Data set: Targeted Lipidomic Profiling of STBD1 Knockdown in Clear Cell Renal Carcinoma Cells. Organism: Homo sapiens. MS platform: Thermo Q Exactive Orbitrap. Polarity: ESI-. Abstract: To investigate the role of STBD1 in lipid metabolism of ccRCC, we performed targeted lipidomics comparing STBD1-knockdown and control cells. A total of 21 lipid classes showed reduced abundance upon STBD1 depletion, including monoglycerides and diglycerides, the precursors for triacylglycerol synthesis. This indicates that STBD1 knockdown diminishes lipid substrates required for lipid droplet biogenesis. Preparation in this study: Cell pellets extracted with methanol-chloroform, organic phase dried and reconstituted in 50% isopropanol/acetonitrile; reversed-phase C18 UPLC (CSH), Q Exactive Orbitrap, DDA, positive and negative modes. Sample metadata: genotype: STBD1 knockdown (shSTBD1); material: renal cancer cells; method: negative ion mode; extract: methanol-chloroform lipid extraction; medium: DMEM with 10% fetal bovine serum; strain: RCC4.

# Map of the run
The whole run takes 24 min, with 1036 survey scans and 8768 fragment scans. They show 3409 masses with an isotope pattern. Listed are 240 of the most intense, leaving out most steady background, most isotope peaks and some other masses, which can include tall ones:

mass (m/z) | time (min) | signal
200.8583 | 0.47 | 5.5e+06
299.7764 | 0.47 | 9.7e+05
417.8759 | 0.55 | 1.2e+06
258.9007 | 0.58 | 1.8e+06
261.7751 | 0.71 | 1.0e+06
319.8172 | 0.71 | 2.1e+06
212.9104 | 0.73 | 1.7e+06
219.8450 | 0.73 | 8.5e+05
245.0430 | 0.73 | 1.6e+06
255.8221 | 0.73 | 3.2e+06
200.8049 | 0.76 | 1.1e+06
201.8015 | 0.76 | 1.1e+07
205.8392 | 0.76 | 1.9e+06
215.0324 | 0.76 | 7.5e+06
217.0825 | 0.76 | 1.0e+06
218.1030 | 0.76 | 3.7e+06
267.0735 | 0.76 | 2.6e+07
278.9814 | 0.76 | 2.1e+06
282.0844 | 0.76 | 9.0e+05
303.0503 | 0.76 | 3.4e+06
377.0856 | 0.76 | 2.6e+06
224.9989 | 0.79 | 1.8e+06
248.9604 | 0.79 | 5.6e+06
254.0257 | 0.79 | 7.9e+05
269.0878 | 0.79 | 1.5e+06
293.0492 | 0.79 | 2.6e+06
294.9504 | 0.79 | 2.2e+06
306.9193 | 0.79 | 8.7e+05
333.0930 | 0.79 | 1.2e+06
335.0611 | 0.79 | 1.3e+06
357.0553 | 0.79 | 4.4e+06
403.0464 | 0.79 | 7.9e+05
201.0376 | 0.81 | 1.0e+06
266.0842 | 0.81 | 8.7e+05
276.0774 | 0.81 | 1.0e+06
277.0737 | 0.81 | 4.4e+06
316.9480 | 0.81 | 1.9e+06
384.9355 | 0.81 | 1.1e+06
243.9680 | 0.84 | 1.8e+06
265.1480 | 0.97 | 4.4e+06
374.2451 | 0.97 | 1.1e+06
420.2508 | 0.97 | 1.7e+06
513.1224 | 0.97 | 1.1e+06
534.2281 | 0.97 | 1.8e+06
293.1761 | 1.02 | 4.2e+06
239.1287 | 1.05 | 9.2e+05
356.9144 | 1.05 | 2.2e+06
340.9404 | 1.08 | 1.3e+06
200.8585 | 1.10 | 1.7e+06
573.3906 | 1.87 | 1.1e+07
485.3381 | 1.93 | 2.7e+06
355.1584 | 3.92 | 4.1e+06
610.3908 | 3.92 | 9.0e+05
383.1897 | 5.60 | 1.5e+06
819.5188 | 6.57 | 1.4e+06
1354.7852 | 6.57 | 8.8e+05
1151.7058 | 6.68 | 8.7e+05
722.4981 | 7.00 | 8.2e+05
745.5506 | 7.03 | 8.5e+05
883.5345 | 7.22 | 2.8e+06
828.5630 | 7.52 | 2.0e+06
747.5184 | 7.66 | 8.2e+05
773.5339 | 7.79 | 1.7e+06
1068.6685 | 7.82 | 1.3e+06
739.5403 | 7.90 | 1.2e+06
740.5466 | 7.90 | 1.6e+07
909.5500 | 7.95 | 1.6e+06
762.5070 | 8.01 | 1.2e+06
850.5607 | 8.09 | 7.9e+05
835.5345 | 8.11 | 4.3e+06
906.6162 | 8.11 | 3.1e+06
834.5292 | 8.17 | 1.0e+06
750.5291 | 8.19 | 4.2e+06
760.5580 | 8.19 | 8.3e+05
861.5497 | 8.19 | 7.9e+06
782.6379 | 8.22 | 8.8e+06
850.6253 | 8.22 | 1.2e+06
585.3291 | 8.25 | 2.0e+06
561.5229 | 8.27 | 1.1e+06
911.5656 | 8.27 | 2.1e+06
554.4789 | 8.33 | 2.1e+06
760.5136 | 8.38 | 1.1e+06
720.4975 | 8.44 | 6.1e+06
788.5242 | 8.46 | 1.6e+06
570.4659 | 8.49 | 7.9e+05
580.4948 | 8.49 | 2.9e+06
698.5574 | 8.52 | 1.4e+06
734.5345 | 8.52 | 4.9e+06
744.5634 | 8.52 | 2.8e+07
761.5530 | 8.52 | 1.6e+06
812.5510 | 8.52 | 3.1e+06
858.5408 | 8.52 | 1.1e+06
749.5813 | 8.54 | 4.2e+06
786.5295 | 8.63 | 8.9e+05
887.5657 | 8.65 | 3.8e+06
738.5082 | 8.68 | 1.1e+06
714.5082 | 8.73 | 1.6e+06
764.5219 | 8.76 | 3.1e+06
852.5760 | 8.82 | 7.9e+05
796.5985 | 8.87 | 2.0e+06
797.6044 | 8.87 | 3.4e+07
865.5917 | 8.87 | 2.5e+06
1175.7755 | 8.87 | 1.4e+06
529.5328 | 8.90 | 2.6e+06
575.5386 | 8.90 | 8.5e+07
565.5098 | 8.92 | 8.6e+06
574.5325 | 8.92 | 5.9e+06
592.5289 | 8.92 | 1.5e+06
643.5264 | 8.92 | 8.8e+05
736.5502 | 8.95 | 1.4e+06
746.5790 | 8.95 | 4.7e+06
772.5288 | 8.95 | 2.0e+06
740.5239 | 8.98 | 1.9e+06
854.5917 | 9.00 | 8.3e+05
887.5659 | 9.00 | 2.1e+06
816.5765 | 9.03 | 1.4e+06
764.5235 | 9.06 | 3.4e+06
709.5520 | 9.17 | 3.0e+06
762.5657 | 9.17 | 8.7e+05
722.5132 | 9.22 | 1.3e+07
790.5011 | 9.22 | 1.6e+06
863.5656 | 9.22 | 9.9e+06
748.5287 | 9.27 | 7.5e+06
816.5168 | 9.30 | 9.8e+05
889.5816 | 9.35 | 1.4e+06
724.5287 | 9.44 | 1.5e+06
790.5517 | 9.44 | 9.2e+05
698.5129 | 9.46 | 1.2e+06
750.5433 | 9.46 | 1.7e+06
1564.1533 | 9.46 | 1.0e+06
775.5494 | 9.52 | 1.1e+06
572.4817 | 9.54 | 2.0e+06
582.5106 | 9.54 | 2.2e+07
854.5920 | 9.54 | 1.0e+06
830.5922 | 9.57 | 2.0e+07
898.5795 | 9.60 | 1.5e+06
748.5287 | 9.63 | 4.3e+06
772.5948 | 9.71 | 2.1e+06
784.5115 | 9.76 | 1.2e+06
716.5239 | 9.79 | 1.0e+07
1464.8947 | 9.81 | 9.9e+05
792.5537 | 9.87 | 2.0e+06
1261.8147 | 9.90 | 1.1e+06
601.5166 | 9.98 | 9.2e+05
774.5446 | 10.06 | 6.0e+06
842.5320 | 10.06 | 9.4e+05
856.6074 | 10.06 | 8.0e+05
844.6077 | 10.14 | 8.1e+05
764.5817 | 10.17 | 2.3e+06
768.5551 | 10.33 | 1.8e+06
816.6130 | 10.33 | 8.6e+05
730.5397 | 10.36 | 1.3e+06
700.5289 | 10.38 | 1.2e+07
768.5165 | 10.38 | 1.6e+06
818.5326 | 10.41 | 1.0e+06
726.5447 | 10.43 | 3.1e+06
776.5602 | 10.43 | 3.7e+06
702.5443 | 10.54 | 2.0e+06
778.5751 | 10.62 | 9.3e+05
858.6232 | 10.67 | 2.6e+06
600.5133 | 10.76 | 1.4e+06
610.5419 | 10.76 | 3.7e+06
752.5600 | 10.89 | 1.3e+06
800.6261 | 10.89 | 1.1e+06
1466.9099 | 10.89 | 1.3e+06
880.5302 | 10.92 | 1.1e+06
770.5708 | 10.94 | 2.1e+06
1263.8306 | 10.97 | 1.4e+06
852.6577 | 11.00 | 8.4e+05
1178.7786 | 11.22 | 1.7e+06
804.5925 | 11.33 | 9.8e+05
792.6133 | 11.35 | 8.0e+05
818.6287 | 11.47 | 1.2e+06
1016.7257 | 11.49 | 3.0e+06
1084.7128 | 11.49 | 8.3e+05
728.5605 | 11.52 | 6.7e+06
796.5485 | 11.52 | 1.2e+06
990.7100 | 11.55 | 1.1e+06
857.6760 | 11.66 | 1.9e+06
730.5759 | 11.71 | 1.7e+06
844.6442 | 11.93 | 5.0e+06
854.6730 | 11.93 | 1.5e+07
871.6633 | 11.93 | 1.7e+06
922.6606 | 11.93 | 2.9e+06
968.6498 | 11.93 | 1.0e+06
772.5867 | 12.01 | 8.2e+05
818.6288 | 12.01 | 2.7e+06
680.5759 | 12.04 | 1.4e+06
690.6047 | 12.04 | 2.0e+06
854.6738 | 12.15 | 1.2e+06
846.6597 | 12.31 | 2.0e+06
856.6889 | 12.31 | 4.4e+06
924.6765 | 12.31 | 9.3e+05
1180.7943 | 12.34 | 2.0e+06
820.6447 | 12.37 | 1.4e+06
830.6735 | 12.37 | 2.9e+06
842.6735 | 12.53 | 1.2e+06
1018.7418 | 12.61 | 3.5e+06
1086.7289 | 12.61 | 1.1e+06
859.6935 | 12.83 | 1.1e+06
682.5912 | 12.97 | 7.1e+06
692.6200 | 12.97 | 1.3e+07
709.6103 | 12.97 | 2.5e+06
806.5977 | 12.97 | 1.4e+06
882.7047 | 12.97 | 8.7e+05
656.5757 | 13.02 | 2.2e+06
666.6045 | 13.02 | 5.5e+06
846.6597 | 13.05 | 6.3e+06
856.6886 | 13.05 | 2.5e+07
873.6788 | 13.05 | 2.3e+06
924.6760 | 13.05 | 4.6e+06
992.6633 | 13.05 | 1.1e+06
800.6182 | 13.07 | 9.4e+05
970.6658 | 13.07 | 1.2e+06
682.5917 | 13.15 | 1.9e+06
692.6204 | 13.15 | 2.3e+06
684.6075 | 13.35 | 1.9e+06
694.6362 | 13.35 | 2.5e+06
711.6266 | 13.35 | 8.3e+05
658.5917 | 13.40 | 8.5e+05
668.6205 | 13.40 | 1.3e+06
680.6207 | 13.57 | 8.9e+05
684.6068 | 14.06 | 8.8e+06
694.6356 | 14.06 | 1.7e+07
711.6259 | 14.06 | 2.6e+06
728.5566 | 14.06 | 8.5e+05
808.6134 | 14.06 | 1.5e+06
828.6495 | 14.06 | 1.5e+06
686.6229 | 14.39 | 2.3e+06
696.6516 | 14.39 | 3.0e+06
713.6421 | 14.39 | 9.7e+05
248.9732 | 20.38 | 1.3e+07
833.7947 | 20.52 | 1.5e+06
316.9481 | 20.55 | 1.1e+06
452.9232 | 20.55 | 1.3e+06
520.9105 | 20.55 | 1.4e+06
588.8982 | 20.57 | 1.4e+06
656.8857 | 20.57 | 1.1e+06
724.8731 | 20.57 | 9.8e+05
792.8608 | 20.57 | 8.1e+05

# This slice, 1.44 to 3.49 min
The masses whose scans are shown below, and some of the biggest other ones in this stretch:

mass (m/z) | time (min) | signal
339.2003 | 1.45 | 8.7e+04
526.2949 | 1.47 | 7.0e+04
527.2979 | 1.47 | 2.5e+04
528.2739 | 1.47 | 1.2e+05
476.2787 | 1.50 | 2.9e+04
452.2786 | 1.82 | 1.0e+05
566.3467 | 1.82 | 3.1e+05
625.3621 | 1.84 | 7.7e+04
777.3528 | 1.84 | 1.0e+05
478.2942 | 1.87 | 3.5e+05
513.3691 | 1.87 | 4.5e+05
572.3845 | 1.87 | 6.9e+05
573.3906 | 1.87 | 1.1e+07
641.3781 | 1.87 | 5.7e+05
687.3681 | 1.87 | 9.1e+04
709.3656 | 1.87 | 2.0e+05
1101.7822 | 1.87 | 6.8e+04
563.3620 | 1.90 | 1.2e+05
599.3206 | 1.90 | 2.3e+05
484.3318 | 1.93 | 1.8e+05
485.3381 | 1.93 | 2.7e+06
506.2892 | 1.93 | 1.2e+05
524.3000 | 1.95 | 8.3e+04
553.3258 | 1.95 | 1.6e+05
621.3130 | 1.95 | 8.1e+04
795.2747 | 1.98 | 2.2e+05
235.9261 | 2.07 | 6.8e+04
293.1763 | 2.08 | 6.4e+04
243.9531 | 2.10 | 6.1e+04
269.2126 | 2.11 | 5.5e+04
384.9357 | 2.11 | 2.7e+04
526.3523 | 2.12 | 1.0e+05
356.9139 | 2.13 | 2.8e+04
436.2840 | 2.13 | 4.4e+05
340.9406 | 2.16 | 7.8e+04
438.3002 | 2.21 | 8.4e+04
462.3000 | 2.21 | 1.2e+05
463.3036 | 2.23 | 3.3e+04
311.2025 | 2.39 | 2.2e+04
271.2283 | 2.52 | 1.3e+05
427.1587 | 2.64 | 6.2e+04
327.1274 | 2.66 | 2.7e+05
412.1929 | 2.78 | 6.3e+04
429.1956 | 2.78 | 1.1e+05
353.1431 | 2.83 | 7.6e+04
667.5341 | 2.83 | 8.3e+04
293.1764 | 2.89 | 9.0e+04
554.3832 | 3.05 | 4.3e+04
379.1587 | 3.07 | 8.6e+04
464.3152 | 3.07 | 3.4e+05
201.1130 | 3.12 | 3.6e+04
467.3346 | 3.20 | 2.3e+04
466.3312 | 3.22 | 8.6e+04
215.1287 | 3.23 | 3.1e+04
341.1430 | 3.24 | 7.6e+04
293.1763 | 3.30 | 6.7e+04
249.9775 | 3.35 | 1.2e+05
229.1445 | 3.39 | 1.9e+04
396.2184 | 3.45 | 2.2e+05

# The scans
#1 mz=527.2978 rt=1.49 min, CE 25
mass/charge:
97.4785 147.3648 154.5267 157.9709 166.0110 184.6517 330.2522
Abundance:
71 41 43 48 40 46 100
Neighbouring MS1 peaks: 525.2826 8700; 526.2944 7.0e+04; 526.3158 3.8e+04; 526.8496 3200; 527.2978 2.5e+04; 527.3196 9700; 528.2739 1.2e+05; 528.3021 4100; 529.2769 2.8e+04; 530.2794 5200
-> Ion formula C27H45NO7P-; adduct and structure open. The selected precursor is its M+1 isotope peak.

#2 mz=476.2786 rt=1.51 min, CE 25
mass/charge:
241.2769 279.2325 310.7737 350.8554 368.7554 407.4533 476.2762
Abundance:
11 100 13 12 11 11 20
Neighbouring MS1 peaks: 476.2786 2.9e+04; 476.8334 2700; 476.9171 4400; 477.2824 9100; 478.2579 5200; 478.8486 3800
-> Likely the lipid LPE 18:2 (C23H44NO7P, [M-H]-). (p = 0.74).
Fragment ions:
279.2325 C18H31O2- (loss of C5H12NO5P)
476.2762 C23H43NO7P- precursor

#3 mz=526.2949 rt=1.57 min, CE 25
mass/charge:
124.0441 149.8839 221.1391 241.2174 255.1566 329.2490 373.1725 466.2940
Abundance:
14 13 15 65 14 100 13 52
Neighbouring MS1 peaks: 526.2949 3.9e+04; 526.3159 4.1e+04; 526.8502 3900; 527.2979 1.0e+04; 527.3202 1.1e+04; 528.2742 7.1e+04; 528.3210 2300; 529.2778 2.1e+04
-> Tentatively the lipid LPE 22:5 (C27H46NO7P, [M-H]-). This scan alone may not settle the call. (p = 0.69) The spectrum may be mixed.
Fragment ions:
241.2174 C15H29O2-
329.2490 C22H33O2- (loss of C5H12NO5P)

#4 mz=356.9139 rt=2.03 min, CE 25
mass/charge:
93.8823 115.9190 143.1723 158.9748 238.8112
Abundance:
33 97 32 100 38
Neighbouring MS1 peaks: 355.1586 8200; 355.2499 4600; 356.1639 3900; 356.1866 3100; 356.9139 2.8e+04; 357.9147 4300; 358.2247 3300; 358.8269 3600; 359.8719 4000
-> Reads as inorganic or metal-containing ion. (p = 0.65)

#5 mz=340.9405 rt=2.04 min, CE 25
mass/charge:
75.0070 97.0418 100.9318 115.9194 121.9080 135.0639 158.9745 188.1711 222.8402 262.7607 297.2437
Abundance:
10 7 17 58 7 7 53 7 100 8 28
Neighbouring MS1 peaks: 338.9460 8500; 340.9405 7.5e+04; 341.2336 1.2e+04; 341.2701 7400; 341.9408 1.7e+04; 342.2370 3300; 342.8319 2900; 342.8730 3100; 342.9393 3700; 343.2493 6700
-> Reads as inorganic or metal-containing ion. (p = 0.80)

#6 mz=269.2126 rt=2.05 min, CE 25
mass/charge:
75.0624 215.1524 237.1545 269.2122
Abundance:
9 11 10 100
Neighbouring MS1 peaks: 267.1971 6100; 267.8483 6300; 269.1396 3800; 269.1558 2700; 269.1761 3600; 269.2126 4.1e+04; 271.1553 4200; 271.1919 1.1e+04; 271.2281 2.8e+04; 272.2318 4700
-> Best ion formula, uncertain: C16H29O3-. This scan alone may not settle the call.

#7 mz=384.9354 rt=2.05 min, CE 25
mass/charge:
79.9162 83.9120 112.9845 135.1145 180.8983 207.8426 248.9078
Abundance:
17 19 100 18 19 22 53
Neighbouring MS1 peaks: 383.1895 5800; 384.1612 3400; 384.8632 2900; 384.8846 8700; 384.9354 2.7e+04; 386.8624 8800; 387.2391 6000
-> Reads as inorganic or metal-containing ion. (p = 0.80)

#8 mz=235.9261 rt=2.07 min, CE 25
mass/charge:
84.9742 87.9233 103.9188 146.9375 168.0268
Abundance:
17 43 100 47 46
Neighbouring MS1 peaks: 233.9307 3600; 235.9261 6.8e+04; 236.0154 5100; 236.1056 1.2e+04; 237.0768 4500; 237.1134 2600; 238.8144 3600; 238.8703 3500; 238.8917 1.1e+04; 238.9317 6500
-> Reads as inorganic or metal-containing ion. (p = 0.65)

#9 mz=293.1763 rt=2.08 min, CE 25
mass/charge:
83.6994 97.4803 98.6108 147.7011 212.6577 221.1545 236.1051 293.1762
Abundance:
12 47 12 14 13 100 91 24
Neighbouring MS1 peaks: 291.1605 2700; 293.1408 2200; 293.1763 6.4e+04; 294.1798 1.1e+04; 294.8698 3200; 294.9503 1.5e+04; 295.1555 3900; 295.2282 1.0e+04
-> Ion C17H25O4-, likely [M-H]- of C17H26O4; structure open. (p = 0.96).
Fragment ions:
221.1545 C14H21O2- (loss of C3H4O2)
236.1051 C13H16O4-•
293.1762 C17H25O4- precursor

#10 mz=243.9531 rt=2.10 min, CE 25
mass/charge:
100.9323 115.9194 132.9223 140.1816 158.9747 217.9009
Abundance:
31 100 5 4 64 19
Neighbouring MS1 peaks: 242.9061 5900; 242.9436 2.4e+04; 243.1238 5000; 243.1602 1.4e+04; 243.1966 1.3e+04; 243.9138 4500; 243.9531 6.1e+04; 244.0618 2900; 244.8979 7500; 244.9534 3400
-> Reads as inorganic or metal-containing ion. (p = 0.80)

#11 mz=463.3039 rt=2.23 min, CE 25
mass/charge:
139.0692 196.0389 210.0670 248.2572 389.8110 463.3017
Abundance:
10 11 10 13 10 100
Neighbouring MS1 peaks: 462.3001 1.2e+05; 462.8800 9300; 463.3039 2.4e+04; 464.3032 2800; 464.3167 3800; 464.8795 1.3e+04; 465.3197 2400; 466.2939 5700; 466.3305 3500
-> Best ion formula, uncertain: C23H45NO6P-. The selected precursor is its M+1 isotope peak.

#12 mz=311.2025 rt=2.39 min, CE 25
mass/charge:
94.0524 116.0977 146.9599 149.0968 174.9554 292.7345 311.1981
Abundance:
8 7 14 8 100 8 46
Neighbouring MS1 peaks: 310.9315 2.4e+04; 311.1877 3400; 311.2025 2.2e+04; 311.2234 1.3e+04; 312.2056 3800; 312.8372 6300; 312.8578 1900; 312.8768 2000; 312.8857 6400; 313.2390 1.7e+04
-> Best ion formula, uncertain: C21H27O2-. Some main peaks are unassigned, so the spectrum may be mixed. The spectrum may be mixed.

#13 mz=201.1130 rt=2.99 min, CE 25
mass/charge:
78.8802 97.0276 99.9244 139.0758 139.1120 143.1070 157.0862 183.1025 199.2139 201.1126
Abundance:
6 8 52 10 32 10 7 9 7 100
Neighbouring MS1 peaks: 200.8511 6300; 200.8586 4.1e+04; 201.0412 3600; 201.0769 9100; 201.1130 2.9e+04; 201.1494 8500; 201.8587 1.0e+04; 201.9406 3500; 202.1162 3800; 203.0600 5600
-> Best ion formula, uncertain: C10H17O4-. Another ion of the same compound would help confirm this. The spectrum may be mixed.

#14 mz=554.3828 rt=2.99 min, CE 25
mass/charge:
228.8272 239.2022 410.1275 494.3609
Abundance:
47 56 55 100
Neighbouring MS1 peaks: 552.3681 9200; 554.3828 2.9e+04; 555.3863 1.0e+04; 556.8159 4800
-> Ion formula C27H57NO8P-; adduct and structure open. (p = 0.93).
Fragment ions:
239.2022 C15H27O2-
494.3609 C25H53NO6P- (loss of C2H4O2)

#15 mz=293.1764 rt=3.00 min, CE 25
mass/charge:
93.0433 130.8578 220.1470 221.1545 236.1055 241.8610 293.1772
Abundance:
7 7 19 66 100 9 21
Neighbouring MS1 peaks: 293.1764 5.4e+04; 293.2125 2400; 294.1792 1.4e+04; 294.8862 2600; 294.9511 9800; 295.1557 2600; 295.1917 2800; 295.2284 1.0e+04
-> Ion C17H25O4-, likely [M-H]- of C17H26O4; structure open. (p = 0.98).
Fragment ions:
220.1470 C14H20O2-•
221.1545 C14H21O2- (loss of C3H4O2)
236.1055 C13H16O4-•
293.1772 C17H25O4- precursor
Structure candidates for C17H26O4 [M-H]-, most likely first:
CC(C)(C)C1=CC(O)(CCC(=O)O)C=C(C(C)(C)C)C1=O 0.36
CCOC(=O)C1=CC(O)(C(C)(C)C)C(=O)C(C(C)(C)C)=C1 0.04
(3,5-ditert-butyl-4-hydroxyphenyl) 3-hydroxypropanoate, CC(C)(C)c1cc(OC(=O)CCO)cc(C(C)(C)C)c1O 0.04
not listed 0.56

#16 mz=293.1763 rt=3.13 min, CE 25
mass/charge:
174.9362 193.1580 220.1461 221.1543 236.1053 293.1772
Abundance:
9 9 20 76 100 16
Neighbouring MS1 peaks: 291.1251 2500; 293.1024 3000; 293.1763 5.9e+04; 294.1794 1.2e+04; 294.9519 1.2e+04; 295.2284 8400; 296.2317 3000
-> Ion C17H25O4-, likely [M-H]- of C17H26O4; structure open. (p = 0.98).
Fragment ions:
220.1461 C14H20O2-•
221.1543 C14H21O2- (loss of C3H4O2)
236.1053 C13H16O4-•
293.1772 C17H25O4- precursor
Structure candidates for C17H26O4 [M-H]-, most likely first:
CC(C)(C)C1=CC(O)(CCC(=O)O)C=C(C(C)(C)C)C1=O 0.37
CCOC(=O)C1=CC(O)(C(C)(C)C)C(=O)C(C(C)(C)C)=C1 0.04
(3,5-ditert-butyl-4-hydroxyphenyl) 3-hydroxypropanoate, CC(C)(C)c1cc(OC(=O)CCO)cc(C(C)(C)C)c1O 0.04
not listed 0.55

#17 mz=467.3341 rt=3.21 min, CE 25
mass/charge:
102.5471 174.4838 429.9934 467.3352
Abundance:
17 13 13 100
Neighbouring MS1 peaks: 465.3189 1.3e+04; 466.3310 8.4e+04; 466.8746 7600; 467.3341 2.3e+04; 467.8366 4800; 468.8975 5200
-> Best ion formula, uncertain: C23H49NO6P-. The selected precursor is its M+1 isotope peak.

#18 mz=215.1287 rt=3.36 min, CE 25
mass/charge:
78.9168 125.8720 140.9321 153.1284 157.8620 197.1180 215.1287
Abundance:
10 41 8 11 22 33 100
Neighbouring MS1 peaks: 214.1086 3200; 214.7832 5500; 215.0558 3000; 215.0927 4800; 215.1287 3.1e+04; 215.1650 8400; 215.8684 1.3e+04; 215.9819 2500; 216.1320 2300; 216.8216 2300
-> Ion C11H19O4-, likely [M-H]- of C11H20O4; structure open.

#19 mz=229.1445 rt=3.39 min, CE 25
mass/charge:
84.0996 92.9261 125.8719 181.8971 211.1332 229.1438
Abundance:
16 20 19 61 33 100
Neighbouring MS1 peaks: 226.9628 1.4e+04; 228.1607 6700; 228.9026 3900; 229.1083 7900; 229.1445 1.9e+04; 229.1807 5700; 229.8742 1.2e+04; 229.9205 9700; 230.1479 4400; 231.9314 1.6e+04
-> Best ion formula, uncertain: C12H21O4-.

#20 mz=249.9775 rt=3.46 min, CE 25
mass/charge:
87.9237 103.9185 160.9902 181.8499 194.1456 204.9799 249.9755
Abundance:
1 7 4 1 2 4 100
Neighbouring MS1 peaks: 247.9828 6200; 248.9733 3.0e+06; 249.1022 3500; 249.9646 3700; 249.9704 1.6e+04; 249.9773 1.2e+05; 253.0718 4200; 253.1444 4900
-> Reads as inorganic or metal-containing ion. (p = 0.80)

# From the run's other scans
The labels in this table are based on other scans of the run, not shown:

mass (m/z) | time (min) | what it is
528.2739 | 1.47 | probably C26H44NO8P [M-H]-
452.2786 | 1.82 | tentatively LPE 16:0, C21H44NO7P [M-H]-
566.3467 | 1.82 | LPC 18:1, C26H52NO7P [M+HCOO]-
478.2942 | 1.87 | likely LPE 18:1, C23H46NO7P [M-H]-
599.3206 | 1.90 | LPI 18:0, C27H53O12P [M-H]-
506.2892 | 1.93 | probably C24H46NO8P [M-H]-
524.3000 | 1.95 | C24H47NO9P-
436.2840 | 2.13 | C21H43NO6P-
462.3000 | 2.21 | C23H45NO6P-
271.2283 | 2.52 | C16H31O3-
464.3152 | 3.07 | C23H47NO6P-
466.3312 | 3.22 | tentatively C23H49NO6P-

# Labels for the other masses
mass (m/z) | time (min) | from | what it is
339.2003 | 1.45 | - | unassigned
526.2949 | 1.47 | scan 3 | tentatively LPE 22:5, C27H46NO7P [M-H]- (the spectrum may be mixed)
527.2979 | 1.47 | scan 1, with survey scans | probably an isotope peak of 526.2949
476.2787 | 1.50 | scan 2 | likely LPE 18:2, C23H44NO7P [M-H]-
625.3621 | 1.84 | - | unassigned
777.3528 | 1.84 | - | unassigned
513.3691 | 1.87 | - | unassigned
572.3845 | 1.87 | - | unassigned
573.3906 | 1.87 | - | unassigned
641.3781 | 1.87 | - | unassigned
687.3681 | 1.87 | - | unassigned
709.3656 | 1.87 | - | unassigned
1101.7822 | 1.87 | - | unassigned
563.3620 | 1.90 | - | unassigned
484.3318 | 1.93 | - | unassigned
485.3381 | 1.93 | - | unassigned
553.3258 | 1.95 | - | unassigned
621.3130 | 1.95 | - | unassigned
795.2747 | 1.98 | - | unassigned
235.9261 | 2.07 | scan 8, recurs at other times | probably an inorganic or metal-containing ion (perhaps background, or a peak's tail)
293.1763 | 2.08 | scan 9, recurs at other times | probably C17H26O4 [M-H]- (perhaps background, or a peak's tail)
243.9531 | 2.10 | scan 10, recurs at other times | probably an inorganic or metal-containing ion (perhaps background, or a peak's tail)
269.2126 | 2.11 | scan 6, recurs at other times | tentatively C16H29O3- (perhaps background, or a peak's tail)
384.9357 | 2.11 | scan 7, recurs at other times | probably an inorganic or metal-containing ion (perhaps background, or a peak's tail)
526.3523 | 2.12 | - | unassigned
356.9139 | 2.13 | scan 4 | probably an inorganic or metal-containing ion
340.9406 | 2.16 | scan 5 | probably an inorganic or metal-containing ion
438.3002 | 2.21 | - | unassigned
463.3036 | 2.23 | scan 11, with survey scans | probably an isotope peak of 462.3000
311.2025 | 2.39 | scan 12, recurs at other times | tentatively C21H27O2- (the spectrum may be mixed) (perhaps background, or a peak's tail)
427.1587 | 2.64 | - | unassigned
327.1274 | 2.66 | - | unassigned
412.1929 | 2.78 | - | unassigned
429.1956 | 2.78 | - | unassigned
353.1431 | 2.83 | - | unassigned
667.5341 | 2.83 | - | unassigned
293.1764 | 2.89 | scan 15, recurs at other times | probably C17H26O4 [M-H]- (perhaps background, or a peak's tail)
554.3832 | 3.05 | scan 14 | C27H57NO8P-
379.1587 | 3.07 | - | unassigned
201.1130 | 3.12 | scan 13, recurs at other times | tentatively C10H17O4- (the spectrum may be mixed) (perhaps background, or a peak's tail)
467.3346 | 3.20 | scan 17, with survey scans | probably an isotope peak of 466.3312
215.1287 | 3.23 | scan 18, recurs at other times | probably C11H20O4 [M-H]- (perhaps background, or a peak's tail)
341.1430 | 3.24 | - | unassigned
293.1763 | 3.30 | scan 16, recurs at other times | probably C17H26O4 [M-H]- (perhaps background, or a peak's tail)
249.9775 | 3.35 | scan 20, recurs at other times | probably an inorganic or metal-containing ion (perhaps background, or a peak's tail)
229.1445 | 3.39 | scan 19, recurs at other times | tentatively C12H21O4- (perhaps background, or a peak's tail)
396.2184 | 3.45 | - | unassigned